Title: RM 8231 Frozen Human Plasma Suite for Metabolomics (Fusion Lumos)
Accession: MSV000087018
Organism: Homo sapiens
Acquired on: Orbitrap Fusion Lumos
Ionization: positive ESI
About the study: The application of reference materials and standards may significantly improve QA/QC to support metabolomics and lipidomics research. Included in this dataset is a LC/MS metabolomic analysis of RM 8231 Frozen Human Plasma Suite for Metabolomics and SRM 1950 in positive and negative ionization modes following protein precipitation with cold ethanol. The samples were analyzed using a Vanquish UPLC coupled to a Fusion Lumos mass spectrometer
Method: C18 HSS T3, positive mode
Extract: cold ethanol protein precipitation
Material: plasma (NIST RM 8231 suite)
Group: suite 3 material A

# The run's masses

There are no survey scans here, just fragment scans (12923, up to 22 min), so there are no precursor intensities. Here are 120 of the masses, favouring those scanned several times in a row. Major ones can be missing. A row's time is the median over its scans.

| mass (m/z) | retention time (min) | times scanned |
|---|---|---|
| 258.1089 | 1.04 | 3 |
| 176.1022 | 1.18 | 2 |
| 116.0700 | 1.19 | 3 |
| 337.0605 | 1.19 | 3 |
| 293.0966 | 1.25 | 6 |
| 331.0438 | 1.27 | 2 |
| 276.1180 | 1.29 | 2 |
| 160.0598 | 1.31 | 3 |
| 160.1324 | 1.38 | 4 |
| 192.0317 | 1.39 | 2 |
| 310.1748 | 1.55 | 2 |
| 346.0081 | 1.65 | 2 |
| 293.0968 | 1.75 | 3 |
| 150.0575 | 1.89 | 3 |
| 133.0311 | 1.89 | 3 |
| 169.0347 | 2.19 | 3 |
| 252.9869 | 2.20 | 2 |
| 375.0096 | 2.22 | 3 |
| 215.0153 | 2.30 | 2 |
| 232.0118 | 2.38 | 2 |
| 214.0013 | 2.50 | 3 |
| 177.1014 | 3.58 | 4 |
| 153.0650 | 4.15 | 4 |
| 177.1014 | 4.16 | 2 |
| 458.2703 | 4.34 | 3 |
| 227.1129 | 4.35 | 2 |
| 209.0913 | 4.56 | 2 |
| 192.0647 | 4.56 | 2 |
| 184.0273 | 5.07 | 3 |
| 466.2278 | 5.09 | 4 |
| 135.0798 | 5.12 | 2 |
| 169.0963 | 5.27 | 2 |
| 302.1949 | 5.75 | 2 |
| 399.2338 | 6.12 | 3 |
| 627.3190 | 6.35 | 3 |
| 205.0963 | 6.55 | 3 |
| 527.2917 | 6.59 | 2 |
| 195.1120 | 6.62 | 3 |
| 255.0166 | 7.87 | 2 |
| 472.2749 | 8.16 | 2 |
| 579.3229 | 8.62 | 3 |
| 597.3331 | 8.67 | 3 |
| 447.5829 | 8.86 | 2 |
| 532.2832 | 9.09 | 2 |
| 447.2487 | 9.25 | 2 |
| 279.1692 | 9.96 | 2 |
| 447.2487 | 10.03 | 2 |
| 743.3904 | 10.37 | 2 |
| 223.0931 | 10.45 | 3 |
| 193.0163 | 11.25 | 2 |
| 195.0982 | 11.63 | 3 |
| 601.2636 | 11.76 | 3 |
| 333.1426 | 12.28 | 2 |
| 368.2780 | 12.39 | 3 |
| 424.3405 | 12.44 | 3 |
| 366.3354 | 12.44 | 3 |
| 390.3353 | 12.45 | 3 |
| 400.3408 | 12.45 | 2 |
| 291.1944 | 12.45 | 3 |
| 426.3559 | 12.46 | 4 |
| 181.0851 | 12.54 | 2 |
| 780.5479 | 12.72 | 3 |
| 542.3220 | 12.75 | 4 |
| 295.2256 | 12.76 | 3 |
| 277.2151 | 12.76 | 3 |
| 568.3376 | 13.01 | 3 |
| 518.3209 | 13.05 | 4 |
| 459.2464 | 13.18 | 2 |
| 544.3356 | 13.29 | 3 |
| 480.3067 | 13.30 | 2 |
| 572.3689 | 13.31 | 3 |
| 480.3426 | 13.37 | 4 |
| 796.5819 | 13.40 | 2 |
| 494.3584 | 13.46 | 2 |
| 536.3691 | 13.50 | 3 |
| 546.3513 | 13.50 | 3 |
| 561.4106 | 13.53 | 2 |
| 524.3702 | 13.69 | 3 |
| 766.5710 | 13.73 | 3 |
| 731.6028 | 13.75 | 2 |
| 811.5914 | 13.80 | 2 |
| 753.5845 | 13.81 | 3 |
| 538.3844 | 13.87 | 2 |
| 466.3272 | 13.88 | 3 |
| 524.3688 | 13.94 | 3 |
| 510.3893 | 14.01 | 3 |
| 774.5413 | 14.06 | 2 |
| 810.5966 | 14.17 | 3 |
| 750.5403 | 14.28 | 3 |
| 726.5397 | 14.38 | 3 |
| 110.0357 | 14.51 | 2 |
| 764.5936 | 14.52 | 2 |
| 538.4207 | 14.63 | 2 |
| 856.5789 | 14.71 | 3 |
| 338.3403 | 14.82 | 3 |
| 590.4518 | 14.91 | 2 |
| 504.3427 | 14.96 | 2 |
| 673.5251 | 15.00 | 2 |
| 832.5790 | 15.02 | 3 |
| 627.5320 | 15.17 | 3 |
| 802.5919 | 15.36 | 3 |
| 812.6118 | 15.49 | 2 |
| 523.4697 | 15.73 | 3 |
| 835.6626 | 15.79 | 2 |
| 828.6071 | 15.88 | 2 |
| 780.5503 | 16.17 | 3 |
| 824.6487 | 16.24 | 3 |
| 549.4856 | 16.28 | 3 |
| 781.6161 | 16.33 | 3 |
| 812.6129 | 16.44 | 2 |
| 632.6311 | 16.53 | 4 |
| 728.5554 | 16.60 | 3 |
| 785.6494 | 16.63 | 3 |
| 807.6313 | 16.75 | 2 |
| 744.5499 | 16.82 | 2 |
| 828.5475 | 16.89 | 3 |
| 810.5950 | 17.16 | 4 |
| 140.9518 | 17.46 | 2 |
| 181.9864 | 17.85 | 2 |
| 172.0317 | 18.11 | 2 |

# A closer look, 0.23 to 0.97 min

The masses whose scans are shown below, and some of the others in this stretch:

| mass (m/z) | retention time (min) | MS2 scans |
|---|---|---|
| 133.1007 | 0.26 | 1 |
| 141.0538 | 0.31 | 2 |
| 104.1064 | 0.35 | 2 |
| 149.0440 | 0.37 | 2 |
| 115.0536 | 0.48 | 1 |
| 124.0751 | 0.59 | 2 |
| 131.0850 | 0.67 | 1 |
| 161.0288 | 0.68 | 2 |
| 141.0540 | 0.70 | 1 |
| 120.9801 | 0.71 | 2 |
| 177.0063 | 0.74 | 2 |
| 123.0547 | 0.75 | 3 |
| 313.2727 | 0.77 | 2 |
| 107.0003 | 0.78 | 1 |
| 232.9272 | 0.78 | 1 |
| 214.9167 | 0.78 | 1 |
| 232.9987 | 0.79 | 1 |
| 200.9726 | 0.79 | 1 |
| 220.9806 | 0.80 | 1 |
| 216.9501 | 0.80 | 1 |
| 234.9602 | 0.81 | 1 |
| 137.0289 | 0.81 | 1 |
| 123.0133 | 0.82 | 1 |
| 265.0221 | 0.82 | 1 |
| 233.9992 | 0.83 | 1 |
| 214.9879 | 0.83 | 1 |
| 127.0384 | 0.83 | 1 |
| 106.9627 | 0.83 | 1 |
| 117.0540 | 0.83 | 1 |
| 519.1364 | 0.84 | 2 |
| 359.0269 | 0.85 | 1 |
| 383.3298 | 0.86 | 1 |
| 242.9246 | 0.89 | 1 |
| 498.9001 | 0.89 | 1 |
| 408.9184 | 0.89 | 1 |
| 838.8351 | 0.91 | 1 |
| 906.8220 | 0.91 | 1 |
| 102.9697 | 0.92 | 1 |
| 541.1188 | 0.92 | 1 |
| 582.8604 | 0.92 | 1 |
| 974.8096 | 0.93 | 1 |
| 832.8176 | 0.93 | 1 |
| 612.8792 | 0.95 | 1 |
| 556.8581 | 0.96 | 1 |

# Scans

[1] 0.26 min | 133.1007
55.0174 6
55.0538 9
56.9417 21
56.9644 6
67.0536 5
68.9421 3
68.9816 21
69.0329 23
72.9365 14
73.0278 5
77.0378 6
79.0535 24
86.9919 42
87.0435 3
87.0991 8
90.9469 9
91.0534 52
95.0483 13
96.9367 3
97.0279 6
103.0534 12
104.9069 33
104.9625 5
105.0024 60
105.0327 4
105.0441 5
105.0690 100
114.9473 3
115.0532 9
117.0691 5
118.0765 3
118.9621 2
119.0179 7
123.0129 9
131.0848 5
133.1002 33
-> Mass differences fit C2H4 to 105.0690, C3H6 to 91.0534. Composition C10H13+; not identified further. A better scan would help confirm this.

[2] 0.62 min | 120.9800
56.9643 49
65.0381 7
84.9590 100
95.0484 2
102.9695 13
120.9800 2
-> Probably not a sample metabolite as such: calcium adduct ion, CaCH5O4+. (p = 0.56)

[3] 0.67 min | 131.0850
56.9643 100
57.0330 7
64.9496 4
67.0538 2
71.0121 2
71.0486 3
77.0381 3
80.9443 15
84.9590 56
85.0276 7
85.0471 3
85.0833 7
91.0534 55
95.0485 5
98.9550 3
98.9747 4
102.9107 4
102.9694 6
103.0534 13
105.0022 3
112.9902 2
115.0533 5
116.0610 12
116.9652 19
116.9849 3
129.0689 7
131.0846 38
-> Mass differences fit C2H4 to 103.0534. Ion formula probably C10H11+. The call may need more than this one scan. Much of the strong signal is not assigned to this ion.

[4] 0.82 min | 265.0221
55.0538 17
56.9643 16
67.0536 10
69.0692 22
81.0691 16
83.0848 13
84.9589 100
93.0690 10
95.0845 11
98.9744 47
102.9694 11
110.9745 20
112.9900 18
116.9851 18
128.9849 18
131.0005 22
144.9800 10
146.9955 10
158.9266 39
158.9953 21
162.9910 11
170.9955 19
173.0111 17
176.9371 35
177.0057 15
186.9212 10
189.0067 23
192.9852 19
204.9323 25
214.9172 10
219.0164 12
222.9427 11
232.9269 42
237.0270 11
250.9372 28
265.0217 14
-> Mass differences fit CO to 237.0270, CH2O2 to 219.0164, C6H10O5 to 102.9694, C6H12O6 to 84.9589. By mass alone: 55.0538 C4H7+.

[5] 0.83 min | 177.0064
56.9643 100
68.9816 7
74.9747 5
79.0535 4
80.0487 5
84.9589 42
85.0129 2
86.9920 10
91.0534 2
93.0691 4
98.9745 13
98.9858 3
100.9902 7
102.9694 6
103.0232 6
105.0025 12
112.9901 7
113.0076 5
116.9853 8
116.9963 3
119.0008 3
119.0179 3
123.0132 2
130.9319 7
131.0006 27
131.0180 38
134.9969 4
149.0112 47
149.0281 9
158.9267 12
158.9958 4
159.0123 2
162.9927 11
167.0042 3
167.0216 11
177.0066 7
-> Reads as metal adduct ion. (p = 0.64)

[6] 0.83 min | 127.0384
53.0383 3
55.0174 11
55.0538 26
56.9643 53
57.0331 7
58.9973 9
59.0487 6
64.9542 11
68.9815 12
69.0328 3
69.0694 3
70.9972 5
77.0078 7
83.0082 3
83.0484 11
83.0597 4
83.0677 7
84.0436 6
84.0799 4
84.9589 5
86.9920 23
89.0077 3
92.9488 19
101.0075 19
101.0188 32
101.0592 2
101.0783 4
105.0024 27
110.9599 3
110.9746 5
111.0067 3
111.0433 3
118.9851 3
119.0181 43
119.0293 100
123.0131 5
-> Mass differences fit CO2 to 83.0484. Composition C6H7O3+; not identified further. A better scan would help confirm this. Much of the strong signal is not assigned to this ion.

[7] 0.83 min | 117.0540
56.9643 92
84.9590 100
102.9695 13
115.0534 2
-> Ion formula probably C5H9O3+. The call may need more than this one scan. Much of the strong signal is not assigned to this ion.

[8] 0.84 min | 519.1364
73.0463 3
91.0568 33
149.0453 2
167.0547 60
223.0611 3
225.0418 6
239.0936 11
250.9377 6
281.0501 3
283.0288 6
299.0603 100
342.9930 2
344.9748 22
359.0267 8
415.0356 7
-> Reads as siloxane background ion. (p = 0.95)

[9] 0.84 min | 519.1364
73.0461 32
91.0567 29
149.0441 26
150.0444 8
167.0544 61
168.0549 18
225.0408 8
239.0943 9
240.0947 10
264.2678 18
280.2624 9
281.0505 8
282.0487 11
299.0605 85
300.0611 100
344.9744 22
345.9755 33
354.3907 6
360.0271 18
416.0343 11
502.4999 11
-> Reads as siloxane background ion. (p = 0.95)

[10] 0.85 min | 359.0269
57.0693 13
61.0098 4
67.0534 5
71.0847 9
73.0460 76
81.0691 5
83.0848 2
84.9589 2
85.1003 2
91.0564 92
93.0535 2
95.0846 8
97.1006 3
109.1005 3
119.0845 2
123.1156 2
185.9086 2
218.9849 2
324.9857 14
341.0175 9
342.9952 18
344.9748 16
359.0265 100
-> By mass alone: 95.0846 C7H11+, 81.0691 C6H9+, 71.0847 C5H11+, 67.0534 C5H7+, 57.0693 C4H9+.

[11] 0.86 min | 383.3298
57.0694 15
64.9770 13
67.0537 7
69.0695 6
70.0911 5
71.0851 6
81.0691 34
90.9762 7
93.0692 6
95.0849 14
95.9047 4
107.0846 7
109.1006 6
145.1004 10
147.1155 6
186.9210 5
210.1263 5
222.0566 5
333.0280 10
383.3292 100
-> Peaks explained: 145.1004 C11H13+, 107.0846 C8H11+, 95.0849 C7H11+, 81.0691 C6H9+, 67.0537 C5H7+, 57.0694 C4H9+. Ion formula probably C27H43O+. (p = 0.74).
Possible structures for C27H42O [M+H]+ (probability):
3,5-cholestadien-7-one, CC(C)CCCC(C)C1CCC2C3C(=O)C=C4C=CCCC4(C)C3CCC12C 0.13
CC(C)CCCC(C)C1CCC2C3CC(=O)C4=CC=CCC4(C)C3CCC12C 0.07
CC(C)CCCC(C)C1CCC2C3C(C=O)=C4C=CCCC4(C)C3CCC12C 0.05
not listed 0.75

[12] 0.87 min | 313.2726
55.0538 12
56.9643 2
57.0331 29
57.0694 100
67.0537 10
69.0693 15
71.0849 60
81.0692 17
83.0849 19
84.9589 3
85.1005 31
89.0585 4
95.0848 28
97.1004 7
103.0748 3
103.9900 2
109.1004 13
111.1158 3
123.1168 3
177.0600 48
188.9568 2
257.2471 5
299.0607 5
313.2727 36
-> A weak lead: MG 16:0, C19H38O4, [M+H-H2O]+. (p = 0.65)

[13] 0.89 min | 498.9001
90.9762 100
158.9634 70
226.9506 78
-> Reads as salt cluster ion. (p = 0.96)

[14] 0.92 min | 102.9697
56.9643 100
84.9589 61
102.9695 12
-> Probably not a sample metabolite as such: calcium adduct ion, CaCH3O3+. (p = 0.91)

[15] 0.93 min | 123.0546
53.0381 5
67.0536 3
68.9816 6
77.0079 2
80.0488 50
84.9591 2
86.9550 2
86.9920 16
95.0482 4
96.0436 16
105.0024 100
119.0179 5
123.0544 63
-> Mass differences fit HCN to 96.0436, HNCO to 80.0488. Composition C6H7N2O+; not identified further.

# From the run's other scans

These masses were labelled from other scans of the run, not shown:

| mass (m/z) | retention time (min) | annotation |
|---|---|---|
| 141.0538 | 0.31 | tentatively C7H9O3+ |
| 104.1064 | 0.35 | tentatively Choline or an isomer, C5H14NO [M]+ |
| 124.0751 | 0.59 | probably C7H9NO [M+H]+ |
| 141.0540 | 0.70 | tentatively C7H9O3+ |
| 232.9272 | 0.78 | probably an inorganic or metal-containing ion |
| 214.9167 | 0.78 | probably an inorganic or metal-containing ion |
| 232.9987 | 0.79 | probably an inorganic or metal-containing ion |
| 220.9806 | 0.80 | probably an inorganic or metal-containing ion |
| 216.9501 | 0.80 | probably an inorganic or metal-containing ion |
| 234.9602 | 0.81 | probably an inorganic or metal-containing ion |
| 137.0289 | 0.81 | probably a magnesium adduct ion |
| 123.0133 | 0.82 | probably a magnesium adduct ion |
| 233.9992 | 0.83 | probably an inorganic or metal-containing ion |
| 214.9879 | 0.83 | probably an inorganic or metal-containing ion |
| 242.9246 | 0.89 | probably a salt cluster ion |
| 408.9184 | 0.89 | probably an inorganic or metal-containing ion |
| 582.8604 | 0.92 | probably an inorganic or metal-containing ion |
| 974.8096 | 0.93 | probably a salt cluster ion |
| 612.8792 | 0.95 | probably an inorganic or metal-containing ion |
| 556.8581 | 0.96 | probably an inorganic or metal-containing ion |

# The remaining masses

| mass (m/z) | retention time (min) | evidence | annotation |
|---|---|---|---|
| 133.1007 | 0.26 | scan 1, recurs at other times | probably C10H13+ (perhaps background, or a peak's tail) |
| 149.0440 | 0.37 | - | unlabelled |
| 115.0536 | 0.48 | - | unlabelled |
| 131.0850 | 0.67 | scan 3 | tentatively C10H11+ (the spectrum may be mixed) |
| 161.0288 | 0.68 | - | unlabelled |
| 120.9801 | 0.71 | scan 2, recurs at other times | probably a calcium adduct ion (perhaps background, or a peak's tail) |
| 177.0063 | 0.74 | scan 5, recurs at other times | probably a metal adduct ion (perhaps background, or a peak's tail) |
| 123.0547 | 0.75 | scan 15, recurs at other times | probably C6H7N2O+ (perhaps background, or a peak's tail) |
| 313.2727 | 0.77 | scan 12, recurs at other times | tentatively MG 16:0, C19H38O4 [M+H-H2O]+ (perhaps background, or a peak's tail) |
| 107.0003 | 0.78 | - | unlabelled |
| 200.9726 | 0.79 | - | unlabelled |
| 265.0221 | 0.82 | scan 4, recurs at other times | unlabelled (perhaps background, or a peak's tail) |
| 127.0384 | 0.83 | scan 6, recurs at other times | probably C6H7O3+ (the spectrum may be mixed) (perhaps background, or a peak's tail) |
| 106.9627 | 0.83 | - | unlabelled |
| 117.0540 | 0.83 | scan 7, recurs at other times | tentatively C5H9O3+ (the spectrum may be mixed) (perhaps background, or a peak's tail) |
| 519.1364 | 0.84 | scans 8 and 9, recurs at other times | probably a siloxane background ion (perhaps background, or a peak's tail) |
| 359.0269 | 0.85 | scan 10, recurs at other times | unlabelled (perhaps background, or a peak's tail) |
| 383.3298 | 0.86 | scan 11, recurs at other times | tentatively C27H43O+ (perhaps background, or a peak's tail) |
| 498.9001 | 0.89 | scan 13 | probably a salt cluster ion |
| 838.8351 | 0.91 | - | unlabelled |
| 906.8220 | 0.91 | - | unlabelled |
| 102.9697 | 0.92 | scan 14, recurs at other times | probably a calcium adduct ion (perhaps background, or a peak's tail) |
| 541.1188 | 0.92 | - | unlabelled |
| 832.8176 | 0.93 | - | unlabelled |